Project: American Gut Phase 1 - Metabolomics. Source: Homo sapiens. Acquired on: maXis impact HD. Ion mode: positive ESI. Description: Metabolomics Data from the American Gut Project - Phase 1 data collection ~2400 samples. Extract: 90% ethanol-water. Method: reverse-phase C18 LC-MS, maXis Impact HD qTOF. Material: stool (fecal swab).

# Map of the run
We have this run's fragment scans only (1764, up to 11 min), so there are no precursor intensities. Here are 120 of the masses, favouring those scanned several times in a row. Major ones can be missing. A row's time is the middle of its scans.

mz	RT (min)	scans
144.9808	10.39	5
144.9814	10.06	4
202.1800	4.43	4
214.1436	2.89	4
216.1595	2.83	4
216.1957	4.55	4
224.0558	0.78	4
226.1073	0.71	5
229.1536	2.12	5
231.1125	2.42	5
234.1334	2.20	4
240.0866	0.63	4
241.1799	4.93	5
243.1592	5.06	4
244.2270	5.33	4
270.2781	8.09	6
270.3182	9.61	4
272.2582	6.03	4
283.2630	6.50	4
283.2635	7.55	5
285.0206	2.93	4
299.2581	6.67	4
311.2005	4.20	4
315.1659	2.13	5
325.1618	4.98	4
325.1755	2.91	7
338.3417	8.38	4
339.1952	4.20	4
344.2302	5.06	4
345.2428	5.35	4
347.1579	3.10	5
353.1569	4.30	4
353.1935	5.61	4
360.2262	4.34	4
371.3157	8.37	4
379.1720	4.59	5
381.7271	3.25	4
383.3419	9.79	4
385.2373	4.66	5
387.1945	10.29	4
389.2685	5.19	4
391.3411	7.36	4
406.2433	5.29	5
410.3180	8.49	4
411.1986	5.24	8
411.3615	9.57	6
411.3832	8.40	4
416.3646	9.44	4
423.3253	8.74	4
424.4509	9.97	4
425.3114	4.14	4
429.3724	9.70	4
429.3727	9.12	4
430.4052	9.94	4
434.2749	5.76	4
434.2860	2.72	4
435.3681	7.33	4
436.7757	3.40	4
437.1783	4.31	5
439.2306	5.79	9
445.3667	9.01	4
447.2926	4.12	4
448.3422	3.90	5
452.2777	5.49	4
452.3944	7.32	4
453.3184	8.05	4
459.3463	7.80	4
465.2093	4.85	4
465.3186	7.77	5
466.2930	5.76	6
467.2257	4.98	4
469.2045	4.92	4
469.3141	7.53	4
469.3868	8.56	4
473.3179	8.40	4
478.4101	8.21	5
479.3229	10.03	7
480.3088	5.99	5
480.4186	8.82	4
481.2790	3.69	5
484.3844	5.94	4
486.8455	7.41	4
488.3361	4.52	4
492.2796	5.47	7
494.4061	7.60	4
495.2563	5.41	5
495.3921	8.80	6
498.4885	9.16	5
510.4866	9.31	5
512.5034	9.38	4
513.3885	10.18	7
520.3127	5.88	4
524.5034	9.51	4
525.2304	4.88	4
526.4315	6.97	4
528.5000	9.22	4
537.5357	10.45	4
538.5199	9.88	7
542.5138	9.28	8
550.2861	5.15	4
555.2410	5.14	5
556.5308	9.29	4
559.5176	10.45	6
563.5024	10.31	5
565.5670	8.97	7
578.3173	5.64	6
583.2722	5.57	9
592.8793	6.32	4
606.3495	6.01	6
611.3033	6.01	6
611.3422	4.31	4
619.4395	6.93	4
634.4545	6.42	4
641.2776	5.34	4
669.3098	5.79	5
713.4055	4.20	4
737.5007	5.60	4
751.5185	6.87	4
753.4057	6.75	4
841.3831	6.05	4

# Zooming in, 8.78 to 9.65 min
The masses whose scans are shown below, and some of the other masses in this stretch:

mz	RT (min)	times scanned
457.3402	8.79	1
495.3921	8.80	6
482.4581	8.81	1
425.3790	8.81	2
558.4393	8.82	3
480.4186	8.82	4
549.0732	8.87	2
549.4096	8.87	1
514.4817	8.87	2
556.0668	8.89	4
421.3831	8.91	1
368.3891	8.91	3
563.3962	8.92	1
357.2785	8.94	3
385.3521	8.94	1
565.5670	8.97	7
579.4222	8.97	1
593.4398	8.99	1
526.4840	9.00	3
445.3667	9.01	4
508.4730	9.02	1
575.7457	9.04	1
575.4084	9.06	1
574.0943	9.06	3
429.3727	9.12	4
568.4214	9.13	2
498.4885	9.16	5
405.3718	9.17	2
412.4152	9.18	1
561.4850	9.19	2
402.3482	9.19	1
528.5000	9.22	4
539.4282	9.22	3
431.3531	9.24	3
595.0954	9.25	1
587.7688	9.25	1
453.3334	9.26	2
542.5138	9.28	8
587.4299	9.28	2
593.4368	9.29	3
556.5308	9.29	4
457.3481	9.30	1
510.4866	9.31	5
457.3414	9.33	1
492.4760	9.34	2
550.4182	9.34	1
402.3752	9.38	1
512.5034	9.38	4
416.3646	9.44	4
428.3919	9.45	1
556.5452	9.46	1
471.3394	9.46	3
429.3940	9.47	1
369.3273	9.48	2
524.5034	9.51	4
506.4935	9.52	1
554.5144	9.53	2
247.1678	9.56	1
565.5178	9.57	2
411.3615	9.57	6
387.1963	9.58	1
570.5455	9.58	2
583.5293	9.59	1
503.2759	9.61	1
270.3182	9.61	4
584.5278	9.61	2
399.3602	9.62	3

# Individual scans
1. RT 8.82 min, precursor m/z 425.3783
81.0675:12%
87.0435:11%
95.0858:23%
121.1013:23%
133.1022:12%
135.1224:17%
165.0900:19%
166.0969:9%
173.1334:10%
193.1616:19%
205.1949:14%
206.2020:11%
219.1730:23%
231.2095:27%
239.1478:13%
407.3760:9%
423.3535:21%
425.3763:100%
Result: Ion formula probably C30H49O+.

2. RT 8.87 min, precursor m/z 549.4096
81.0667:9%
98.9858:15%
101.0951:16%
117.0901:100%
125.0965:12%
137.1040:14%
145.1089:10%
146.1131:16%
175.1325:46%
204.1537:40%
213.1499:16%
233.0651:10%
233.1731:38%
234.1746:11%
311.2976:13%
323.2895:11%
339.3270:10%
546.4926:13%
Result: By mass alone: 125.0965 C8H13O+.

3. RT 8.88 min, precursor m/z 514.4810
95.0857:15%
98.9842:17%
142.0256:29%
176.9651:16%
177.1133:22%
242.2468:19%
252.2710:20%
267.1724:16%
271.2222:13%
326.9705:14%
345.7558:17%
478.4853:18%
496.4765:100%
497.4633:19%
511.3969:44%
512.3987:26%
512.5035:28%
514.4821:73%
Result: The ion is C31H64NO4+. This scan alone may not settle the call.

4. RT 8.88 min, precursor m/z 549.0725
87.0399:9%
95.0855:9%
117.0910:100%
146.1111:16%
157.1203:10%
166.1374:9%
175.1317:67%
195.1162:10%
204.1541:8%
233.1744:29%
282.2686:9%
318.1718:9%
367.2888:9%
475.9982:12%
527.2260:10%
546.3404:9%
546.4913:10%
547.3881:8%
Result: By mass alone: 117.0910 C6H13O2+, 95.0855 C7H11+.

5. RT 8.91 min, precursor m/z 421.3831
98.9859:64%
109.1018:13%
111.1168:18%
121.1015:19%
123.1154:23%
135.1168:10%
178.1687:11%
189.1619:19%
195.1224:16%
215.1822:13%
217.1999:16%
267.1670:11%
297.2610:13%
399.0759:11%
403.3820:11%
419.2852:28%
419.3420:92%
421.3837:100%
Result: Ion formula probably C31H49+. This scan alone may not settle the call.

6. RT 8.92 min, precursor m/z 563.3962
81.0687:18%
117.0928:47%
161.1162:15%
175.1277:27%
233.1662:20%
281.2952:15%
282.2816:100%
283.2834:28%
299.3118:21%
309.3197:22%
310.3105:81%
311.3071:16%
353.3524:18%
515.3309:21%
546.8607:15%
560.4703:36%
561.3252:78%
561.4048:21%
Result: Ion formula probably C33H55O7+. This scan alone may not settle the call. Some main peaks are unassigned, so the spectrum may be mixed.

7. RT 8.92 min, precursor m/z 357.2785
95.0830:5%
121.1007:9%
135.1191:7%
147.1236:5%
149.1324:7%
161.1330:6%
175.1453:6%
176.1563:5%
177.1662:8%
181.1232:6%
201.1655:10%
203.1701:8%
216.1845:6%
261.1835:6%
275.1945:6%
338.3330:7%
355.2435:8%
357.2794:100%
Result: The ion is C24H37O2+.

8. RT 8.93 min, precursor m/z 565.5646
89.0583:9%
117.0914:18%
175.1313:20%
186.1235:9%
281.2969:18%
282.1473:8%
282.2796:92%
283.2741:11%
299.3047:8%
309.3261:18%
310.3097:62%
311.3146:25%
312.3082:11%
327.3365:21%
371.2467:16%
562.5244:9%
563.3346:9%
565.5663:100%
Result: [M+H]+ of C36H72N2O2; a weak lead is N-[2-(hexadecanoylamino)ethyl]octadecanamide, CCCCCCCCCCCCCCCCCC(=O)NCCNC(=O)CCCCCCCCCCCCCCC or something close to it. This scan alone may not settle the call.
Peaks:
  117.0914 C6H13O2+
  282.2796 C18H36NO+
  283.2741 C17H35N2O+
  299.3047 C18H39N2O+
  309.3261 C20H41N2+
  310.3097 C20H40NO+
  327.3365 C20H43N2O+
  565.5663 precursor

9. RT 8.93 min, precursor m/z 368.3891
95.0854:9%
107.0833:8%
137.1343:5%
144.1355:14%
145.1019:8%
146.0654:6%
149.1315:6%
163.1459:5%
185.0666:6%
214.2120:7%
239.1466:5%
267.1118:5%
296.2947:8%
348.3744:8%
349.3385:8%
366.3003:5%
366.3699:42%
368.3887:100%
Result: Ion formula probably C24H50NO+. This scan alone may not settle the call.

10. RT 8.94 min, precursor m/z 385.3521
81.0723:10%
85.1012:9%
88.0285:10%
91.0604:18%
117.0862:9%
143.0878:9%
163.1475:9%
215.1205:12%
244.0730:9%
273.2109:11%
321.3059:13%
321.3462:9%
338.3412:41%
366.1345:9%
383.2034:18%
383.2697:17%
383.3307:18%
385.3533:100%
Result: By mass alone: 163.1475 C12H19+, 85.1012 C6H13+.

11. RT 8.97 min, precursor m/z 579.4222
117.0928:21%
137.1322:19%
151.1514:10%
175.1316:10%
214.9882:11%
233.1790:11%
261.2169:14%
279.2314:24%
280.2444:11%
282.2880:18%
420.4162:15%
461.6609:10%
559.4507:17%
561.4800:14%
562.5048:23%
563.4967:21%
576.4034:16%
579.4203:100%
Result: By mass alone: 137.1322 C10H17+.

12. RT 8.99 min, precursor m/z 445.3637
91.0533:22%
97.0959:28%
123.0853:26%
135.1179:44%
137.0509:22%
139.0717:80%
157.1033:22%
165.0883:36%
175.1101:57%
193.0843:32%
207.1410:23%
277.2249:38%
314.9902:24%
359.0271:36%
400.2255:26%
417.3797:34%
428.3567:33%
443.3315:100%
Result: By mass alone: 91.0533 C7H7+. Commonly read as 91.0533 (benzyl or tropylium), though other structures fit.

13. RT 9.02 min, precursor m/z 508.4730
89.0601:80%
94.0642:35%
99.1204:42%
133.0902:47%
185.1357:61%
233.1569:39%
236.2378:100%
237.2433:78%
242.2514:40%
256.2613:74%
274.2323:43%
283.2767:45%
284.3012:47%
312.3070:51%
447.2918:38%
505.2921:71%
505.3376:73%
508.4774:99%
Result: Tentatively the lipid Cer 32:2;O2 (C32H61NO3, [M+H]+).

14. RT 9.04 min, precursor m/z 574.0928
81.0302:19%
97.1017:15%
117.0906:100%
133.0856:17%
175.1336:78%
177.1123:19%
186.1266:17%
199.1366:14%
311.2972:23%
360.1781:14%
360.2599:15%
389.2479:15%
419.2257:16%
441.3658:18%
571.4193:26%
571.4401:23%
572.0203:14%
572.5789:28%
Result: By mass alone: 97.1017 C7H13+.

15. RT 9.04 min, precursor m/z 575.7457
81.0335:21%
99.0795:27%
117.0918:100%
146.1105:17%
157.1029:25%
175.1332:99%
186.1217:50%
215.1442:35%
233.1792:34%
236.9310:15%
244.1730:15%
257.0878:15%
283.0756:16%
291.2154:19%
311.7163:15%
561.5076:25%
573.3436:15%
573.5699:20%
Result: By mass alone: 117.0918 C6H13O2+.

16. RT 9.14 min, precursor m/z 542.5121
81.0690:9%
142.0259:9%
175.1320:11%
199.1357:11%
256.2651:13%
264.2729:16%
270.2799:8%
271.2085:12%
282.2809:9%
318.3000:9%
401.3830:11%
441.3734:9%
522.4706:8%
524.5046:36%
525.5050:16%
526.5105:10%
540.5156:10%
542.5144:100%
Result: The ion is C33H68NO4+. This scan alone may not settle the call.

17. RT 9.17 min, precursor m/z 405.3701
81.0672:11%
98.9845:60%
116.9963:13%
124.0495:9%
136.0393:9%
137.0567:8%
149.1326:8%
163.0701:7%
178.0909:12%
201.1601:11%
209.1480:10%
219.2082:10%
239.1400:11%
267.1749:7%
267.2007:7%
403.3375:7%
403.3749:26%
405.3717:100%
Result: By mass alone: 149.1326 C11H17+, 124.0495 C5H6N3O+.

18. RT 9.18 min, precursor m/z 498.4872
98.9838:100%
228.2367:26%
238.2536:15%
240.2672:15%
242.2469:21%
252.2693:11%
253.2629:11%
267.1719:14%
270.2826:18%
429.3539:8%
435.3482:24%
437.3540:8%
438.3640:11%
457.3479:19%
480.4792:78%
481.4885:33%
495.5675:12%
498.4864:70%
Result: The ion is C31H64NO3+.

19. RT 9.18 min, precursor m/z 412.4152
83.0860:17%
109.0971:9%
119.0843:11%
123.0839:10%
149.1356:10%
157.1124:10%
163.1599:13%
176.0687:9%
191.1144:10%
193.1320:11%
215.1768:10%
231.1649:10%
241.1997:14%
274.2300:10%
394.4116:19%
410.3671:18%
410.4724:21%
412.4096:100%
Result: By mass alone: 83.0860 C6H11+.

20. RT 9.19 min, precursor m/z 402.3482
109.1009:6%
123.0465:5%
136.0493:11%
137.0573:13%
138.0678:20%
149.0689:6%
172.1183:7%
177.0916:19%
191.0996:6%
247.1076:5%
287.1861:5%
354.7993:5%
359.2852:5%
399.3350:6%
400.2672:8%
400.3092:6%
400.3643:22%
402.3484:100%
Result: By mass alone: 172.1183 C6H14N5O+, 109.1009 C8H13+.

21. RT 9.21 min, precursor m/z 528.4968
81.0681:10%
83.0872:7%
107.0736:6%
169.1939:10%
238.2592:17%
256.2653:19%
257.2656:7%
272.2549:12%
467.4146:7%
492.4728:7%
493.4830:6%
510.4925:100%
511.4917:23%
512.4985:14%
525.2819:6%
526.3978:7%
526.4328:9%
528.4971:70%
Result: The ion is C32H66NO4+. This scan alone may not settle the call.

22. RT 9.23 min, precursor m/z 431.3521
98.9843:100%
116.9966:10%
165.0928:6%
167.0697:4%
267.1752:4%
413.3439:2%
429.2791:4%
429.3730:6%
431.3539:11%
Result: Ion formula probably C28H47O3+. This scan alone may not settle the call. Some main peaks are unassigned, so the spectrum may be mixed.

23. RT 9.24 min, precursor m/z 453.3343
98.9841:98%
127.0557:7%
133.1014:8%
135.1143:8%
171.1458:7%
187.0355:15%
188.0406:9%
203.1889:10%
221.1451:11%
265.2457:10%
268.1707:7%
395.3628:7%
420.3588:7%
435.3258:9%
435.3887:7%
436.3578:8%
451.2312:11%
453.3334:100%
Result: Ion formula probably C23H50O6P+.
Peaks:
  98.9841 H4O4P+
  133.1014 C10H13+
  187.0355 C4H12O6P+
  453.3334 precursor
Ranked candidates for C23H49O6P [M+H]+:
  2,3-dihydroxypropyl icosyl hydrogen phosphate, CCCCCCCCCCCCCCCCCCCCOP(=O)(O)OCC(O)CO 19%
  CC(C)(CCCCCO)CCCCOCCCCC(C)(C)CCCCOP(=O)(O)O 6%
  something else 75%

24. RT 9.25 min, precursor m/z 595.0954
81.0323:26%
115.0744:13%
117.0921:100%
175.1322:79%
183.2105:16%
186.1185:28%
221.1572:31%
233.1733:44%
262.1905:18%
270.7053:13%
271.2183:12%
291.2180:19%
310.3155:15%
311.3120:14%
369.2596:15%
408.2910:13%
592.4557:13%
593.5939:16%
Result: No annotation.

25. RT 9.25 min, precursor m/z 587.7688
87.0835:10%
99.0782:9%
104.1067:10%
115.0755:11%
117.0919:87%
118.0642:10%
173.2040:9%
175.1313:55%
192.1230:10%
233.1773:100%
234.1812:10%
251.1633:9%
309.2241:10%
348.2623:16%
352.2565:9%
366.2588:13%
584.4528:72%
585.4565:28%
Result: By mass alone: 118.0642 C8H8N+, 115.0755 C6H11O2+, 104.1067 C5H14NO+.

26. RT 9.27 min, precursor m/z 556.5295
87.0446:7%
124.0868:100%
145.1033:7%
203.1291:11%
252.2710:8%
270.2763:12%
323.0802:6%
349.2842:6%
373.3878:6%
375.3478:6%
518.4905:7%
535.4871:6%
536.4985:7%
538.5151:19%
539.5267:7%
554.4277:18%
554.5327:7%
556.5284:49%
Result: The ion is C34H70NO4+. This scan alone may not settle the call.

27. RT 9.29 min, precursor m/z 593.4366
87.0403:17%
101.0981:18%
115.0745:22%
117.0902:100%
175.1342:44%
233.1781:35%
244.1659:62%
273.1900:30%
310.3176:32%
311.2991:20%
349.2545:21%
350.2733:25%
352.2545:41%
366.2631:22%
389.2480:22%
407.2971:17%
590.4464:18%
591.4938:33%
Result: Ion formula probably C30H61N2O9+. This scan alone may not settle the call.

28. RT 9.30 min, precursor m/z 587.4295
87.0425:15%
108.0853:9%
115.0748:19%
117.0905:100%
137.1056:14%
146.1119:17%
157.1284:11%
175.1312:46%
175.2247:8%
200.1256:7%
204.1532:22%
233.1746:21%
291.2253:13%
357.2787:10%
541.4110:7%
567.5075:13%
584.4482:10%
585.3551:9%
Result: Ion formula probably C36H59O6+.

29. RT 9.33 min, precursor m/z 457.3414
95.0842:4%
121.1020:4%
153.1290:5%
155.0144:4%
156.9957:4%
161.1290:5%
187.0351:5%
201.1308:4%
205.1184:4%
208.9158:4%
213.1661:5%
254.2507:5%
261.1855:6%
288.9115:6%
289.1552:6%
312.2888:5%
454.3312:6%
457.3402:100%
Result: Ion formula probably C28H45N2O3+. This scan alone may not settle the call.

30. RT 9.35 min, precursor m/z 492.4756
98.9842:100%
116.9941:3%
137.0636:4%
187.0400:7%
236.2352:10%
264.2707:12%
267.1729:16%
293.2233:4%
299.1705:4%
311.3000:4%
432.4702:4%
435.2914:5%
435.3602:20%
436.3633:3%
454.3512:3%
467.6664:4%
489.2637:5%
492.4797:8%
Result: The ion is C32H62NO2+. This scan alone may not settle the call. Some main peaks are unassigned, so the spectrum may be mixed.

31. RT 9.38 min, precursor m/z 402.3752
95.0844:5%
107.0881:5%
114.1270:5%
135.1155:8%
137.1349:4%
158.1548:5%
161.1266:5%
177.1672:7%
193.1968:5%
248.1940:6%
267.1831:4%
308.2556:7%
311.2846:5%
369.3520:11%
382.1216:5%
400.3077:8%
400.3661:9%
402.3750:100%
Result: Ion formula probably C27H48NO+. This scan alone may not settle the call.

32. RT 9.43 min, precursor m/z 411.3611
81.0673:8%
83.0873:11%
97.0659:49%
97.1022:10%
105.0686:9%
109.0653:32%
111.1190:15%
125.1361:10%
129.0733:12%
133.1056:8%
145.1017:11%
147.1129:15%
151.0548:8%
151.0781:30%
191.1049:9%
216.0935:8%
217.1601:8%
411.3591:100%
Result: Ion formula probably C29H47O+.

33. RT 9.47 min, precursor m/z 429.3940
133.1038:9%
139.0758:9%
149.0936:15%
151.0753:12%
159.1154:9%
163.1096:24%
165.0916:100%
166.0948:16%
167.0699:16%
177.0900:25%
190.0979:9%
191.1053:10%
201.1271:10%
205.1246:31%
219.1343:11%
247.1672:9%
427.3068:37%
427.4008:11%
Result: Ion formula probably C26H53O4+.

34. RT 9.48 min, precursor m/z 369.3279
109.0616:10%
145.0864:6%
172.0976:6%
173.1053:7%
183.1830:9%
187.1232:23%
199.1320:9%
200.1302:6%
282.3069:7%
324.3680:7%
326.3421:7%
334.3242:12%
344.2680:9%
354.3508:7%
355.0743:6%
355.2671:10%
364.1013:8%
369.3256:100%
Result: Ion formula probably C25H41N2+. This scan alone may not settle the call.

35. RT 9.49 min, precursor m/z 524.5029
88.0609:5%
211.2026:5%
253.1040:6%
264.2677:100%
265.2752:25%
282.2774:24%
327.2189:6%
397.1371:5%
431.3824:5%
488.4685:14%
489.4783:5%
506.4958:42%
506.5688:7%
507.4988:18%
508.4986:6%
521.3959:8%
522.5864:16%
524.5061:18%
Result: Lipid: Cer 18:1;O2/15:0 (C33H65NO3, [M+H]+).
Peaks:
  264.2677 C18H34N+
  282.2774 C18H36NO+
  524.5061 precursor

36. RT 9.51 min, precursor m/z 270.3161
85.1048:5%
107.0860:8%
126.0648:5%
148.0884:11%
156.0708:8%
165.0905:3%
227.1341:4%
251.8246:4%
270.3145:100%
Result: Ion formula probably C18H40N+.

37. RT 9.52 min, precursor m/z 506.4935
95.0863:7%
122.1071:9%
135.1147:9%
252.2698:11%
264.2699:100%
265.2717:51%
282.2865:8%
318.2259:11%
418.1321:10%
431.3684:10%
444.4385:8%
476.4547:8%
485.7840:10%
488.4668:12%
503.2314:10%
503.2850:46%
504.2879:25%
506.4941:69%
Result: Elutes with scan 35, and the two masses fit one molecule, C33H65NO3, as [M+H]+ there and [M+H-H2O]+ here. That would make the ion C33H64NO2+.

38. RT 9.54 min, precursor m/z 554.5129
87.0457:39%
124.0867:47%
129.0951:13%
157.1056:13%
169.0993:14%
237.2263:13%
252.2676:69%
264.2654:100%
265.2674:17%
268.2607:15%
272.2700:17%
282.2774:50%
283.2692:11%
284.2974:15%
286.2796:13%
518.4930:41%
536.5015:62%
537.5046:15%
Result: The ion is C34H68NO4+.

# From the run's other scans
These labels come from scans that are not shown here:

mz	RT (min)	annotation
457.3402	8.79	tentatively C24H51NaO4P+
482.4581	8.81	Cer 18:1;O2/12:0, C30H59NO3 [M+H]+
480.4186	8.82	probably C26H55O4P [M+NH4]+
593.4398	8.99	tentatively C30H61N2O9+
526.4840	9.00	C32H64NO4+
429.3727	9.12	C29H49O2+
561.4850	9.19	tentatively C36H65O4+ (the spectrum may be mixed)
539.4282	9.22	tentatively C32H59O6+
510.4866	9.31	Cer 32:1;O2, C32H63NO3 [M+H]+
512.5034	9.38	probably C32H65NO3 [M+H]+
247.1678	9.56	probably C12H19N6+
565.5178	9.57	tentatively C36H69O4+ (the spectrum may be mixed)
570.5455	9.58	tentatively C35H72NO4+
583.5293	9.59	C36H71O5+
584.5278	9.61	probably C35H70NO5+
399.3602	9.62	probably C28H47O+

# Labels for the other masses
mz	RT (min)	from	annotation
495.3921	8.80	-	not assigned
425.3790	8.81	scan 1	tentatively C30H49O+
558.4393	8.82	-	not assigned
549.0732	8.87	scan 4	not assigned
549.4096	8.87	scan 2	not assigned
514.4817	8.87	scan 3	probably C31H64NO4+
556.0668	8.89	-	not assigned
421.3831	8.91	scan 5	tentatively C31H49+
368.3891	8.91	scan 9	tentatively C24H50NO+
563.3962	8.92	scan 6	tentatively C33H55O7+ (the spectrum may be mixed)
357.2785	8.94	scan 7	probably C24H37O2+
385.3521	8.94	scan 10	not assigned
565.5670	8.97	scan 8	tentatively N-[2-(hexadecanoylamino)ethyl]octadecanamide or an isomer, C36H72N2O2 [M+H]+, usually a lab contaminant
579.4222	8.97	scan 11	not assigned
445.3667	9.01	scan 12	not assigned
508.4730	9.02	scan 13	tentatively Cer 32:2;O2, C32H61NO3 [M+H]+
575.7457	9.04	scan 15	not assigned
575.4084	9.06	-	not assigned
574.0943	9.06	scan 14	not assigned
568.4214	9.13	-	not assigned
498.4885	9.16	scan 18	probably C31H64NO3+
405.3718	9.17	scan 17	not assigned
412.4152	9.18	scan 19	not assigned
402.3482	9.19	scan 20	not assigned
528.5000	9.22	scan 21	probably C32H66NO4+
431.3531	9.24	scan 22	tentatively C28H47O3+ (the spectrum may be mixed)
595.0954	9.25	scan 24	not assigned
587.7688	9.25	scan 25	not assigned
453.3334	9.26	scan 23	tentatively C23H50O6P+
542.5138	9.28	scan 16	probably C33H68NO4+
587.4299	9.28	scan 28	tentatively C36H59O6+
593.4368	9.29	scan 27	tentatively C30H61N2O9+
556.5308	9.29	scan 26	probably C34H70NO4+
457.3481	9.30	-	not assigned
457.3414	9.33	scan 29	tentatively C28H45N2O3+
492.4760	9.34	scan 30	probably C32H62NO2+ (the spectrum may be mixed)
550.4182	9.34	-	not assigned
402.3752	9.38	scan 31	tentatively C27H48NO+
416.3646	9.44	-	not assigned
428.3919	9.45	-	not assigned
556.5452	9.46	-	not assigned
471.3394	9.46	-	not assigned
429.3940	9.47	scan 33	tentatively C26H53O4+
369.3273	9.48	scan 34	tentatively C25H41N2+
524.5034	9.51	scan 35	Cer 18:1;O2/15:0, C33H65NO3 [M+H]+
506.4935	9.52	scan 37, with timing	probably [M+H-H2O]+ of the molecule that gives 524.5034 (Cer 18:1;O2/15:0)
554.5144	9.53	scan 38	probably C34H68NO4+
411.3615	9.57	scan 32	tentatively C29H47O+
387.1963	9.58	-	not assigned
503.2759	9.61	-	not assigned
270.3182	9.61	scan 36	tentatively C18H40N+

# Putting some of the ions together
- At 9.51 min, 2 masses probably come from one molecule, Cer 18:1;O2/15:0 (C33H65NO3): 524.5034 [M+H]+ and 506.4935 [M+H-H2O]+.